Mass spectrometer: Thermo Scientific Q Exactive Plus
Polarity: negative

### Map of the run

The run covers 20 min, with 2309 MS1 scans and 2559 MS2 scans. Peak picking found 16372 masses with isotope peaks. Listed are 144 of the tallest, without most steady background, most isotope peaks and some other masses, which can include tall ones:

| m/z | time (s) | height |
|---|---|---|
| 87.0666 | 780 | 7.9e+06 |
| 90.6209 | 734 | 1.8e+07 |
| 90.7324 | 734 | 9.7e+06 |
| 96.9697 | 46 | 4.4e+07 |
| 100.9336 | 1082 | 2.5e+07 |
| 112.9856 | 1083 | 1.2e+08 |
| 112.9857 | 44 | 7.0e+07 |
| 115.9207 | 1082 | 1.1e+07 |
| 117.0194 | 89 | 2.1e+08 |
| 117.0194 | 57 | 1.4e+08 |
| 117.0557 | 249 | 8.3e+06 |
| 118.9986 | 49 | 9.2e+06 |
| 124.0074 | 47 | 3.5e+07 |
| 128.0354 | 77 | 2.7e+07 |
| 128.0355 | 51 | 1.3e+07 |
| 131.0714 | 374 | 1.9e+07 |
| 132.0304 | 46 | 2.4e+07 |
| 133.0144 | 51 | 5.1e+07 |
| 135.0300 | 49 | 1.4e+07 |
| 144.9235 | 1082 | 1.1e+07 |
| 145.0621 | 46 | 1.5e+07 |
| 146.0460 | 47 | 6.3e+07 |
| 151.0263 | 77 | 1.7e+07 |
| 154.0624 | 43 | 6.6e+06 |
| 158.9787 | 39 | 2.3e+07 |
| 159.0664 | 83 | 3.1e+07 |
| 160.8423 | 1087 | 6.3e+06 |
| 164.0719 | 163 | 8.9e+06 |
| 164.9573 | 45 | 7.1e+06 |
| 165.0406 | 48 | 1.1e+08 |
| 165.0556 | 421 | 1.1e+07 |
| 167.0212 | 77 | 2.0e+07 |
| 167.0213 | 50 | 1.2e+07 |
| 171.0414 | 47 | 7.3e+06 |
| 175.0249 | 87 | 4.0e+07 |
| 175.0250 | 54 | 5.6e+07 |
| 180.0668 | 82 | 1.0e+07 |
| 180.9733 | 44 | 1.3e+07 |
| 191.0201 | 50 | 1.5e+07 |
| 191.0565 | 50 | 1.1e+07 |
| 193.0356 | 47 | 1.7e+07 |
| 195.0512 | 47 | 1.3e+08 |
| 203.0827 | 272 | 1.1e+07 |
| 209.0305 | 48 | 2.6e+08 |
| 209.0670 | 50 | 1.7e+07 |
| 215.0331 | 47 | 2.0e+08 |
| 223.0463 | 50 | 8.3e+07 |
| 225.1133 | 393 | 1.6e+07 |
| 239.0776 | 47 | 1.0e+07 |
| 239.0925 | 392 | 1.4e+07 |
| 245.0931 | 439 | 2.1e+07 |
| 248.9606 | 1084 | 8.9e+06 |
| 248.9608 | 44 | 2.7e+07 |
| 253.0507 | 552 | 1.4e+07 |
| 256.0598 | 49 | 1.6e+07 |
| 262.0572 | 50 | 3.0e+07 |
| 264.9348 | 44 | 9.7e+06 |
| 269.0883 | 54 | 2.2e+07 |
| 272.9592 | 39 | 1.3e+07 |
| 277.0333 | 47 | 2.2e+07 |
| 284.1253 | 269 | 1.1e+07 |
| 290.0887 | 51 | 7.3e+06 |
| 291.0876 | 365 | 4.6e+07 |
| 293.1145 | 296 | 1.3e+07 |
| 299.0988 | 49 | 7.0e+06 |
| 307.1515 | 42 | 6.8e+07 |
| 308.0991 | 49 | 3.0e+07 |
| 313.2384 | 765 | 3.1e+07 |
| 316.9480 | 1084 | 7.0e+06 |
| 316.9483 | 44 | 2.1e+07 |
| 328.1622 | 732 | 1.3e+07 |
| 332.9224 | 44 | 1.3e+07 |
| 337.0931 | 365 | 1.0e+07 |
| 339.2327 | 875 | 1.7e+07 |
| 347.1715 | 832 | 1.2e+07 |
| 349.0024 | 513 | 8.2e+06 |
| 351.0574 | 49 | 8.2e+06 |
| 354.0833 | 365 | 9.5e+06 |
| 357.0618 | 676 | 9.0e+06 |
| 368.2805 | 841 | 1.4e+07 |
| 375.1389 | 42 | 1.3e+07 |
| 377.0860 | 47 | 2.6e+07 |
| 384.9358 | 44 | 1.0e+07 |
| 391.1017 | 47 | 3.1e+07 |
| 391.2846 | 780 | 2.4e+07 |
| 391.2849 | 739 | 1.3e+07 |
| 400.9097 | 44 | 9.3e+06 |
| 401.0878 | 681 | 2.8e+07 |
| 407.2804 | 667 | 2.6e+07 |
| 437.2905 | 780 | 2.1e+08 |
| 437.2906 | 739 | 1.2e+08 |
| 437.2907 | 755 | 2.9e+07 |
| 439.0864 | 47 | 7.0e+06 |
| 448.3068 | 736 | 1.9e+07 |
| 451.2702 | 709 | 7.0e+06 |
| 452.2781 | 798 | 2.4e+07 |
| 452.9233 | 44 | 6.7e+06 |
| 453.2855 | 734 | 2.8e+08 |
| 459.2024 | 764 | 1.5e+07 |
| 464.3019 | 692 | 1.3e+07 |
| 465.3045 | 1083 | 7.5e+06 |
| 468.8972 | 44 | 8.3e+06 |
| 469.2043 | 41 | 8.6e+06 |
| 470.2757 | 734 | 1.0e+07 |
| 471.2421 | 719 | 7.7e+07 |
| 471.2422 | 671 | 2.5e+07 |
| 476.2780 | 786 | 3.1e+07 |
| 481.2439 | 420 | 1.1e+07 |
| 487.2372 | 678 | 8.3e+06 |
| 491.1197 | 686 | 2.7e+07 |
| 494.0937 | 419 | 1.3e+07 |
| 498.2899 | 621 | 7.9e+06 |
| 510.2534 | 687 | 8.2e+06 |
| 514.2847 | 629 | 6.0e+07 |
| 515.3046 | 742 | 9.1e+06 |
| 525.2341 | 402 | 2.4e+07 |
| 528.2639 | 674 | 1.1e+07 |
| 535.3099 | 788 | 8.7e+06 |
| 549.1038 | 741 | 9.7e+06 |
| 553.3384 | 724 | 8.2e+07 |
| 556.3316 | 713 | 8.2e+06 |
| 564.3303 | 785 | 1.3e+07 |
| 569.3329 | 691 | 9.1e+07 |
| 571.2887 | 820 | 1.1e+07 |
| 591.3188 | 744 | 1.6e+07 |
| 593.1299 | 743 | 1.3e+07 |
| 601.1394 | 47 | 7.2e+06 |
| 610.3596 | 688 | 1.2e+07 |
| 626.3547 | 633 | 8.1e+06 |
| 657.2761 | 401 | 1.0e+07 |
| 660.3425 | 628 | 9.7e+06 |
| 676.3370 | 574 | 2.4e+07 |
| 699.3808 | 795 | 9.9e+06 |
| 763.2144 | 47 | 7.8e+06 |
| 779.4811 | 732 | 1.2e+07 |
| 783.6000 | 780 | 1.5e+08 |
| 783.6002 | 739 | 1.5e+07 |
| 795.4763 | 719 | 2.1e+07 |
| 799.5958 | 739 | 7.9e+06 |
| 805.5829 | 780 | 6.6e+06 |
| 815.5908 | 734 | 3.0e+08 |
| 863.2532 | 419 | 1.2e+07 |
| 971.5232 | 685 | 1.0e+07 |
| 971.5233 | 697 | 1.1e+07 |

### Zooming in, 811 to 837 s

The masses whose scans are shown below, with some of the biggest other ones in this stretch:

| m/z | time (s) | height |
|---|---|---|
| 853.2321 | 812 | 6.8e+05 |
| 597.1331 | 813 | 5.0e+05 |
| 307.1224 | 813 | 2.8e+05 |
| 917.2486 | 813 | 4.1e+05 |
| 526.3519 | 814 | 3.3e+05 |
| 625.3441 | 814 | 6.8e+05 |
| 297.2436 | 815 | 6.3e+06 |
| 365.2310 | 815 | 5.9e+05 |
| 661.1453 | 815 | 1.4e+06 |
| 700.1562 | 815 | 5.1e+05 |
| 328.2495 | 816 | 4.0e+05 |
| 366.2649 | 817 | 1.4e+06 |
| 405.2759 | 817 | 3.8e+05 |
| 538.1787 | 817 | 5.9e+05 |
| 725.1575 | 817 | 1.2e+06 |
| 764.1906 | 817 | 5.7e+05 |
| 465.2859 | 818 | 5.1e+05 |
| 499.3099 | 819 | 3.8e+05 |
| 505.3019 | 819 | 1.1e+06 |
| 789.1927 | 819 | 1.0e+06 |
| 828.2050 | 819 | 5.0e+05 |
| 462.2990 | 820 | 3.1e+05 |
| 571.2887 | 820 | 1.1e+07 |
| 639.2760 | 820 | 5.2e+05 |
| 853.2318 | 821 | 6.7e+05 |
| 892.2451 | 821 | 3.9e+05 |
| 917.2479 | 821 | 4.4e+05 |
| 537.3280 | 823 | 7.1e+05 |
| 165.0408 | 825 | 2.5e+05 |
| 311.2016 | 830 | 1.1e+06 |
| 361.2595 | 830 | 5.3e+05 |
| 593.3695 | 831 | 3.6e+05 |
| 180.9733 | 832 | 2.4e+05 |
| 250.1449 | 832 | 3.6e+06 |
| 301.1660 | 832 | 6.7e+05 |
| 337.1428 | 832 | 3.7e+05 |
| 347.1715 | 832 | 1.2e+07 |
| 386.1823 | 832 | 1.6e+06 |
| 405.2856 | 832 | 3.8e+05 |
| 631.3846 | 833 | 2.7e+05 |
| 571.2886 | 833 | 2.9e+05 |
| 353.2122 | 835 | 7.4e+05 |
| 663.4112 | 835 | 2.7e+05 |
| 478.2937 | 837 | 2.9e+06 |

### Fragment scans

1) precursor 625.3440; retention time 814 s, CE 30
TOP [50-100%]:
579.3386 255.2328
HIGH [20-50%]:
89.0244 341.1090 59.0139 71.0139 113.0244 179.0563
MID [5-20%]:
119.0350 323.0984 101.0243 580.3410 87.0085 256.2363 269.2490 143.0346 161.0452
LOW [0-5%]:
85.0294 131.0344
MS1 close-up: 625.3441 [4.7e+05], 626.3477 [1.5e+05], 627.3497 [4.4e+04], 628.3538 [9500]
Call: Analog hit: *OCC1OC(OC2OC(CO)C(O)C(O)C2O)C(O)C(O)C1O with * = one 10:0 acyl chain | [M+HCOO]- | delta +84.0939 | +C6H12. Formula C28H52O12, [M+HCOO]-. The formula is firmer than the structure.
Fragment ions:
- m/z 59.0139 C2H3O2-
- m/z 71.0139 C3H3O2-
- m/z 85.0294 C4H5O2-
- m/z 87.0085 C3H3O3-
- m/z 89.0244 C3H5O3-
- m/z 101.0243 C4H5O3-
- m/z 113.0244 C5H5O3-
- m/z 119.0350 C4H7O4-
- m/z 131.0344 C5H7O4-
- m/z 143.0346 C6H7O4-
- m/z 161.0452 C6H9O5-
- m/z 179.0563 C6H11O6-
- m/z 255.2328 C16H31O2-
- m/z 269.2490 C17H33O2-
- m/z 323.0984 C12H19O10-
- m/z 341.1090 C12H21O11-
- m/z 579.3386 C28H51O12-

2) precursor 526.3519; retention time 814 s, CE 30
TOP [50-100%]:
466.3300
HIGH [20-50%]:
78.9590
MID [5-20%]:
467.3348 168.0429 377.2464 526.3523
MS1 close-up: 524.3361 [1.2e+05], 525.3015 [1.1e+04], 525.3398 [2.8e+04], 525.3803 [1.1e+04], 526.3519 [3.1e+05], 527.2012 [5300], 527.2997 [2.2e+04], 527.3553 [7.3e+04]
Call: Ion C25H53NO8P-, likely [M+HCOO]- of C24H52NO6P; structure open. (p = 0.97).
Fragment ions:
- m/z 78.9590 O3P-
- m/z 168.0429 C4H11NO4P-
- m/z 377.2464 C19H38O5P-
- m/z 466.3300 C23H49NO6P-
- m/z 526.3523 C25H53NO8P- (precursor)

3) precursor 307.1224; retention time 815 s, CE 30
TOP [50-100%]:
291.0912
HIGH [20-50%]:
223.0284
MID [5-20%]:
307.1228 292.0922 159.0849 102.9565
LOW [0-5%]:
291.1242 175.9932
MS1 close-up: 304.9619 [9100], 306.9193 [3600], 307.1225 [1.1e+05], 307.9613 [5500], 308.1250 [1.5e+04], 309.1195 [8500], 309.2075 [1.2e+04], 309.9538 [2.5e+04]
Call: Formula candidates: C13H23O6S-, score 0.53. If right, neutral C13H24O6S, [M-H]-. If C13H23O6S-: fragments: 291.0912 C12H19O6S-, 223.0284 C7H11O6S-, 159.0849 C8H15OS-.

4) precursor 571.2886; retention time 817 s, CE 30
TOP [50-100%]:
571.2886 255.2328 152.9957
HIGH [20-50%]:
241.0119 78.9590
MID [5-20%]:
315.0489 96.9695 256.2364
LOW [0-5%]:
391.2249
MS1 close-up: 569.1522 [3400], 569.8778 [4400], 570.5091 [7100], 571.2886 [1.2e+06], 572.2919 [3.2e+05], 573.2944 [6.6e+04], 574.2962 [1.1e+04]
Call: LPI 16:0, C25H49O12P, [M-H]-; lysophosphatidylinositol by its class-specific fragments. Branching and the place of the chain on the backbone are not determined.
Fragment ions:
- m/z 78.9590 O3P-
- m/z 96.9695 H2O4P-
- m/z 152.9957 C3H6O5P-
- m/z 241.0119 C6H10O8P-
- m/z 255.2328 C16H31O2-
- m/z 315.0489 C9H16O10P-
- m/z 391.2249 C19H36O6P-
- m/z 571.2886 C25H48O12P- (precursor)

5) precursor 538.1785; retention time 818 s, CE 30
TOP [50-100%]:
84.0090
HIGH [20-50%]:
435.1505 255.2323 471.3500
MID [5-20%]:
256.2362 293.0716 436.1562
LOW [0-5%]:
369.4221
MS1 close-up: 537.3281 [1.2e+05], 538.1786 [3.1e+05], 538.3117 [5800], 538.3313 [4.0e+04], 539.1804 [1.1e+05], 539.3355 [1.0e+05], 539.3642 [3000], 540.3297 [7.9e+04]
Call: Formula candidates: C21H32NO15-, score 0.84. If C21H32NO15-: assigned ions: 435.1505 C18H27O12-, 293.0716 C7H17O12-, 84.0090 C3H2NO2-.

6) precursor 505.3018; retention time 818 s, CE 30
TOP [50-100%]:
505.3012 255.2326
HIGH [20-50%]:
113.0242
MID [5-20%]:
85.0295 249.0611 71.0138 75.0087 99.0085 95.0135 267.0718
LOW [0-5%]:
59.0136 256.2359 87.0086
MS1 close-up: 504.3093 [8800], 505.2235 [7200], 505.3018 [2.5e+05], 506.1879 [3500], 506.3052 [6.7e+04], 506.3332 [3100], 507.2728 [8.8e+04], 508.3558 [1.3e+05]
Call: Ion C25H45O10-, likely [M-H]- of C25H46O10; structure open. (p = 0.99). Likely class: Fatty Acyls.
Chance of each structure for C25H46O10 [M-H]-:
- CCCCCCCCCCCCCCCC(=O)OCC(O)COC1OC(C(=O)O)C(O)C(O)C1O (in silico), p=0.09
- CCCCCCCCCCCCCCCC(=O)OCC(CO)OC1OC(C(=O)O)C(O)C(O)C1O (in silico), p=0.05
- none of these, p=0.86
Fragment ions:
- m/z 59.0136 C2H3O2-
- m/z 71.0138 C3H3O2-
- m/z 75.0087 C2H3O3-
- m/z 85.0295 C4H5O2-
- m/z 87.0086 C3H3O3-
- m/z 95.0135 C5H3O2-
- m/z 99.0085 C4H3O3-
- m/z 113.0242 C5H5O3-
- m/z 249.0611 C9H13O8-
- m/z 255.2326 C16H31O2-
- m/z 267.0718 C9H15O9-
- m/z 505.3012 C25H45O10- (precursor)

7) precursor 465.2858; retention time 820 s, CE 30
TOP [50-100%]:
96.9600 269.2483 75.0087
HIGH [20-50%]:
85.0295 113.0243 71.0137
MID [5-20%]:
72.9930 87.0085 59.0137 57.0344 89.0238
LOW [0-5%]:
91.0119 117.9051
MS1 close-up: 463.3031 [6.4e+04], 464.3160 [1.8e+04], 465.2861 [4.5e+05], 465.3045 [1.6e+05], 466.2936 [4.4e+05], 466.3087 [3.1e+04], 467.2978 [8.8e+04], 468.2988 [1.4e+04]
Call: Unassigned.

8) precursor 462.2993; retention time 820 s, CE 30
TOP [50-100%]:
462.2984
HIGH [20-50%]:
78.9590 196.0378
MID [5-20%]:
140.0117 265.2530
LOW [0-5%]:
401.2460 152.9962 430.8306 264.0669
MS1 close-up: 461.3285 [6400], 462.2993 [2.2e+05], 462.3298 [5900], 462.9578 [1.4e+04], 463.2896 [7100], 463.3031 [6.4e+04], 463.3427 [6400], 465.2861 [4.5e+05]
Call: Ion formula C23H45NO6P-; adduct and structure open. (p = 1.00).
Fragment ions:
- m/z 78.9590 O3P-
- m/z 140.0117 C2H7NO4P-
- m/z 152.9962 C3H6O5P-
- m/z 196.0378 C5H11NO5P-
- m/z 265.2530 C18H33O-
- m/z 401.2460 C21H38O5P-
- m/z 462.2984 C23H45NO6P- (precursor)

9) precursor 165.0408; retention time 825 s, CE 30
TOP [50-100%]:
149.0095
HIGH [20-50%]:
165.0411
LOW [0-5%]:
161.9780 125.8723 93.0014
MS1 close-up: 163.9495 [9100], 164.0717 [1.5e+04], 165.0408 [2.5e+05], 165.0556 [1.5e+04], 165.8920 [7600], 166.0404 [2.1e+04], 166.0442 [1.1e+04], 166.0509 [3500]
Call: Best ion formula, uncertain: C5H9O6-. (p = 0.62).
Chance of each structure for C5H10O6 [M-H]-:
- Xylonic acid, O=C(O)C(O)C(O)C(O)CO, p=0.28
- oxane-2,3,4,5,5-pentol, OC1OCC(O)(O)C(O)C1O, p=0.03
- none of these, p=0.69
Fragment ions:
- m/z 149.0095 C4H5O6-
- m/z 165.0411 C5H9O6- (precursor)

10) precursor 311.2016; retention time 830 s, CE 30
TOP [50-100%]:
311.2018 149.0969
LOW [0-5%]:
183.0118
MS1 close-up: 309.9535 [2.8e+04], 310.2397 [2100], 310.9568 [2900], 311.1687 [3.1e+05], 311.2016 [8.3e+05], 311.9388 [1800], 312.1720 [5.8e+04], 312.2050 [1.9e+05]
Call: Ion C21H27O2-, likely [M-H]- of C21H28O2; structure open. (p = 1.00). Likely class: Benzene and substituted derivatives.
Chance of each structure for C21H28O2 [M-H]-:
- 4-tert-butyl-2-[(5-tert-butyl-2-hydroxyphenyl)methyl]phenol, CC(C)(C)c1ccc(O)c(Cc2cc(C(C)(C)C)ccc2O)c1, p=0.13
- Cc1ccc(C(C)C)c(O)c1Cc1c(C)ccc(C(C)C)c1O, p=0.09
- 2-tert-butyl-6-[(3-tert-butyl-2-hydroxyphenyl)methyl]phenol, CC(C)(C)c1cccc(Cc2cccc(C(C)(C)C)c2O)c1O, p=0.05
- 4-butan-2-yl-2-[(5-butan-2-yl-2-hydroxyphenyl)methyl]phenol, CCC(C)c1ccc(O)c(Cc2cc(C(C)CC)ccc2O)c1, p=0.04
- Cc1cc(Cc2cc(C)c(C(C)C)cc2O)c(O)cc1C(C)C, p=0.03
- none of these, p=0.66
Fragment ions:
- m/z 149.0969 C10H13O-
- m/z 311.2018 C21H27O2- (precursor)

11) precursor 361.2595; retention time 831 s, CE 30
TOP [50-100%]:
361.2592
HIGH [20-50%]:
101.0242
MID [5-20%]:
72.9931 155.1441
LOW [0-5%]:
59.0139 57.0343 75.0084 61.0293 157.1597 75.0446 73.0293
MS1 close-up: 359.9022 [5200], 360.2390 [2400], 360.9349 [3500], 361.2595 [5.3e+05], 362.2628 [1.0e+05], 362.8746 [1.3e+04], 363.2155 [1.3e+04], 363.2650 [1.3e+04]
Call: Ion C19H37O6-, likely [M-H]- of C19H38O6; structure open. (p = 0.99).
Chance of each structure for C19H38O6 [M-H]-:
- 2-[2-[2-(2-undecoxyethoxy)ethoxy]ethoxy]acetic acid, CCCCCCCCCCCOCCOCCOCCOCC(=O)O, p=0.15
- CCCCCCCCCCOCCCOCCOCCOCC(=O)O (in silico), p=0.14
- none of these, p=0.71
Fragment ions:
- m/z 57.0343 C3H5O-
- m/z 59.0139 C2H3O2-
- m/z 61.0293 C2H5O2-
- m/z 72.9931 C2HO3-
- m/z 73.0293 C3H5O2-
- m/z 75.0084 C2H3O3-
- m/z 75.0446 C3H7O2-
- m/z 101.0242 C4H5O3-
- m/z 155.1441 C10H19O-
- m/z 157.1597 C10H21O-
- m/z 361.2592 C19H37O6- (precursor)

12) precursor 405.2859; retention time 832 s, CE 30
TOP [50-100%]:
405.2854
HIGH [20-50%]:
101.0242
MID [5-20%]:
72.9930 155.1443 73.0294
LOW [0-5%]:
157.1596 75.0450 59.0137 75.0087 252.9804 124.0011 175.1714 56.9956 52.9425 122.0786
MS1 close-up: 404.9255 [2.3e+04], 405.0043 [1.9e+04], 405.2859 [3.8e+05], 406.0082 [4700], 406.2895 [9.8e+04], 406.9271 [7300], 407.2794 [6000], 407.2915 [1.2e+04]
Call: Ion formula C21H41O7-; adduct and structure open. (p = 0.99). Likely class: Carboxylic acids and derivatives.
Fragment ions:
- m/z 59.0137 C2H3O2-
- m/z 72.9930 C2HO3-
- m/z 73.0294 C3H5O2-
- m/z 75.0087 C2H3O3-
- m/z 75.0450 C3H7O2-
- m/z 101.0242 C4H5O3-
- m/z 155.1443 C10H19O-
- m/z 157.1596 C10H21O-
- m/z 405.2854 C21H41O7- (precursor)

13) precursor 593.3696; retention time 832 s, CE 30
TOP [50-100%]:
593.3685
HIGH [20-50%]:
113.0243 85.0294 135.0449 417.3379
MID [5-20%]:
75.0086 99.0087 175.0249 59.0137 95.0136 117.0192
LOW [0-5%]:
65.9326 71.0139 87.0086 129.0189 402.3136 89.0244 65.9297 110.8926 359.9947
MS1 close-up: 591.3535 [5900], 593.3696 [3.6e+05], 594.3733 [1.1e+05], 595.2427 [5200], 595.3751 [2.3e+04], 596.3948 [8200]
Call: Ion formula C33H53O9-; adduct and structure open. (p = 0.98).
Fragment ions:
- m/z 59.0137 C2H3O2-
- m/z 71.0139 C3H3O2-
- m/z 75.0086 C2H3O3-
- m/z 85.0294 C4H5O2-
- m/z 87.0086 C3H3O3-
- m/z 89.0244 C3H5O3-
- m/z 95.0136 C5H3O2-
- m/z 99.0087 C4H3O3-
- m/z 113.0243 C5H5O3-
- m/z 117.0192 C4H5O4-
- m/z 129.0189 C5H5O4-
- m/z 135.0449 C8H7O2-
- m/z 175.0249 C6H7O6-
- m/z 417.3379 C27H45O3-
- m/z 593.3685 C33H53O9- (precursor)

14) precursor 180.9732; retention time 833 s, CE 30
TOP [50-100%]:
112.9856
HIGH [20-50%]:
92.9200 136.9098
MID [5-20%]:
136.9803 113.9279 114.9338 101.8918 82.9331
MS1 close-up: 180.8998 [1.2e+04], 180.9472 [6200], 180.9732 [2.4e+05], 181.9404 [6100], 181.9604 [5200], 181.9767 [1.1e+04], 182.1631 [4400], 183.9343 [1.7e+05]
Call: Likely inorganic or metal-containing ion. (p = 0.80)

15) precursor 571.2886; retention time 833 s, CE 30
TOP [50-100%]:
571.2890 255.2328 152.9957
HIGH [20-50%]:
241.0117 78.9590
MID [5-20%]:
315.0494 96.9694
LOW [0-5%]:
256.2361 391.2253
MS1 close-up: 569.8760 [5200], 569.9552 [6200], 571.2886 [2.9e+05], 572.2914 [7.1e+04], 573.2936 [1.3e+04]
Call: Fragments are those of a lysophosphatidylinositol. Mass fits LPI 16:0, C25H49O12P, as [M-H]-. Branching and the place of the chain on the backbone are not determined.
Fragment ions:
- m/z 78.9590 O3P-
- m/z 96.9694 H2O4P-
- m/z 152.9957 C3H6O5P-
- m/z 241.0117 C6H10O8P-
- m/z 255.2328 C16H31O2-
- m/z 315.0494 C9H16O10P-
- m/z 391.2253 C19H36O6P-
- m/z 571.2890 C25H48O12P- (precursor)

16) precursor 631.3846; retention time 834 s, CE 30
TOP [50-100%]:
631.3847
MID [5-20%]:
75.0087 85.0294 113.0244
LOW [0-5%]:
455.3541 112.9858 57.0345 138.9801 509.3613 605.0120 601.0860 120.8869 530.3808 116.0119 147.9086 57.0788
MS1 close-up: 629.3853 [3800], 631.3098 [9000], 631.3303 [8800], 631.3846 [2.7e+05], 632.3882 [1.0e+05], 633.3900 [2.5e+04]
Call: [M-H]- of C36H56O9; a weak lead is Calenduloside E, CC1(C)CCC2(C(=O)O)CCC3(C)C(=CCC4C5(C)CCC(OC6OC(C(=O)O)C(O)C(O)C6O)C(C)(C)C5CCC43C)C2C1 or something close to it. (p = 0.51).
Chance of each structure for C36H56O9 [M-H]-:
- Calenduloside E, CC1(C)CCC2(C(=O)O)CCC3(C)C(=CCC4C5(C)CCC(OC6OC(C(=O)O)C(O)C(O)C6O)C(C)(C)C5CCC43C)C2C1, p=0.13
- none of these, p=0.87
Fragment ions:
- m/z 57.0345 C3H5O-
- m/z 75.0087 C2H3O3-
- m/z 85.0294 C4H5O2-
- m/z 113.0244 C5H5O3-
- m/z 455.3541 C30H47O3-
- m/z 631.3847 C36H55O9- (precursor)

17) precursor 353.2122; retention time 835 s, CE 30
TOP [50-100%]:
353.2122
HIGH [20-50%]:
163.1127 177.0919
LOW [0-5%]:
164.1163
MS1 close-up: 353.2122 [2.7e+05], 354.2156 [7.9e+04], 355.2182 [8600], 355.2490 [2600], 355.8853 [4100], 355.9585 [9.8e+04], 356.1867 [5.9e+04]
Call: Ion C23H29O3-, likely [M-H]- of C23H30O3; structure open. (p = 1.00).
Chance of each structure for C23H30O3 [M-H]-:
- Cc1cc(Cc2cc(C)cc(C(C)(C)C=O)c2O)c(O)c(C(C)(C)C)c1 (in silico), p=0.10
- Cc1cc(C(C)(C)C)cc(Cc2cc(C(C)(C)C)cc(C=O)c2O)c1O, p=0.09
- Cc1cc(Cc2cc(C=O)cc(C(C)(C)C)c2O)c(O)c(C(C)(C)C)c1 (in silico), p=0.04
- bis(3-tert-butyl-2-hydroxy-5-methylphenyl)methanone, Cc1cc(C(=O)c2cc(C)cc(C(C)(C)C)c2O)c(O)c(C(C)(C)C)c1, p=0.03
- none of these, p=0.74
Fragment ions:
- m/z 163.1127 C11H15O-
- m/z 177.0919 C11H13O2-
- m/z 353.2122 C23H29O3- (precursor)

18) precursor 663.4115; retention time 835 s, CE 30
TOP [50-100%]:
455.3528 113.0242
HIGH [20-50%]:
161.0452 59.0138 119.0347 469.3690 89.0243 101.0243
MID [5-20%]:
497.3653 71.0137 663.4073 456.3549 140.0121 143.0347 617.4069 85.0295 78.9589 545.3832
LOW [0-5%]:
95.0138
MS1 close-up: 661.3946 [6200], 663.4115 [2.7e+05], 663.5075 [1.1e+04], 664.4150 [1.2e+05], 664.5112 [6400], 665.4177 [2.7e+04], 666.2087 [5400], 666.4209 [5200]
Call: Ion formula C37H59O10-; adduct and structure open. (p = 0.92).
Fragment ions:
- m/z 59.0138 C2H3O2-
- m/z 71.0137 C3H3O2-
- m/z 85.0295 C4H5O2-
- m/z 89.0243 C3H5O3-
- m/z 95.0138 C5H3O2-
- m/z 101.0243 C4H5O3-
- m/z 113.0242 C5H5O3-
- m/z 119.0347 C4H7O4-
- m/z 140.0121 C6H4O4-•
- m/z 143.0347 C6H7O4-
- m/z 161.0452 C6H9O5-
- m/z 455.3528 C30H47O3-
- m/z 469.3690 C31H49O3-
- m/z 545.3832 C33H53O6-
- m/z 617.4069 C36H57O8-
- m/z 663.4073 C37H59O10- (precursor)

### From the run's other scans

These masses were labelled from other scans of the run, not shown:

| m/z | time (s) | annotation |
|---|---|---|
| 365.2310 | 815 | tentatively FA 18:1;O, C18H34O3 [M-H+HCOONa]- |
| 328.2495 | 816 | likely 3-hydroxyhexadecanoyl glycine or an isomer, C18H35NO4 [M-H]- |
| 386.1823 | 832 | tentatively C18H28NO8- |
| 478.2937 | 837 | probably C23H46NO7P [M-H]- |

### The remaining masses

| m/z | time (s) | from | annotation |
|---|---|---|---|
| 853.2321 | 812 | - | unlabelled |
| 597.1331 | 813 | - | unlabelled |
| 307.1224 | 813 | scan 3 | unlabelled |
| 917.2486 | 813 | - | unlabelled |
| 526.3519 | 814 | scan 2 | probably C24H52NO6P [M+HCOO]- |
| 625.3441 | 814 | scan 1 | probably C28H52O12 [M+HCOO]- |
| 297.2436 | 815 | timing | probably [M-H]- of the molecule that gives 365.2310 (tentatively FA 18:1;O) |
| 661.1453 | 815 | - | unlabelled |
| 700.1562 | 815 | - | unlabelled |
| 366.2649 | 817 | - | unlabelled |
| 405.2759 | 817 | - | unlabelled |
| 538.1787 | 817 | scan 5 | unlabelled |
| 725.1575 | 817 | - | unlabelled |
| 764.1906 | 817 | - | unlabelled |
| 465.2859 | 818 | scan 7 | unlabelled |
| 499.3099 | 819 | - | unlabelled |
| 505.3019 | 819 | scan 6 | probably C25H46O10 [M-H]- |
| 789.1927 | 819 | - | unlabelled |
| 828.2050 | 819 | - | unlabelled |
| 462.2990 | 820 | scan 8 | C23H45NO6P- |
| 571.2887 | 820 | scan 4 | LPI 16:0, C25H49O12P [M-H]- |
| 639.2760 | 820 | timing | probably [M-H+HCOONa]- of the molecule that gives 571.2887 (LPI 16:0) |
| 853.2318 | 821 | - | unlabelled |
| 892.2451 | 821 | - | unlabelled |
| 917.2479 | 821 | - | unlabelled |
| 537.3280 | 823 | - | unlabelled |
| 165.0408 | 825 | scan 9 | tentatively C5H9O6- |
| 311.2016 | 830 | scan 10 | probably C21H28O2 [M-H]- |
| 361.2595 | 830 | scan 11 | probably C19H38O6 [M-H]- |
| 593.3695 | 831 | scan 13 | C33H53O9- |
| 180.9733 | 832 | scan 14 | probably an inorganic or metal-containing ion |
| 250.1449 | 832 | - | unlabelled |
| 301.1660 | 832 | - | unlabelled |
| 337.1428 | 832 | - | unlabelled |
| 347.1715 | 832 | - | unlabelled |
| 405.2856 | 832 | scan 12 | C21H41O7- |
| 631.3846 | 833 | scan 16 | tentatively Calenduloside E or an isomer, C36H56O9 [M-H]- |
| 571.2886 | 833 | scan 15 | LPI 16:0, C25H49O12P [M-H]- |
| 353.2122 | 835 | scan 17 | probably C23H30O3 [M-H]- |
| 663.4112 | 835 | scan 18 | C37H59O10- |

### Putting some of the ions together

- At 815 s, 2 masses probably come from one molecule, tentatively FA 18:1;O (C18H34O3): 365.2310 [M-H+HCOONa]- and 297.2436 [M-H]-.
- At 820 s, 2 masses probably come from one molecule, LPI 16:0 (C25H49O12P): 571.2887 [M-H]- and 639.2760 [M-H+HCOONa]-.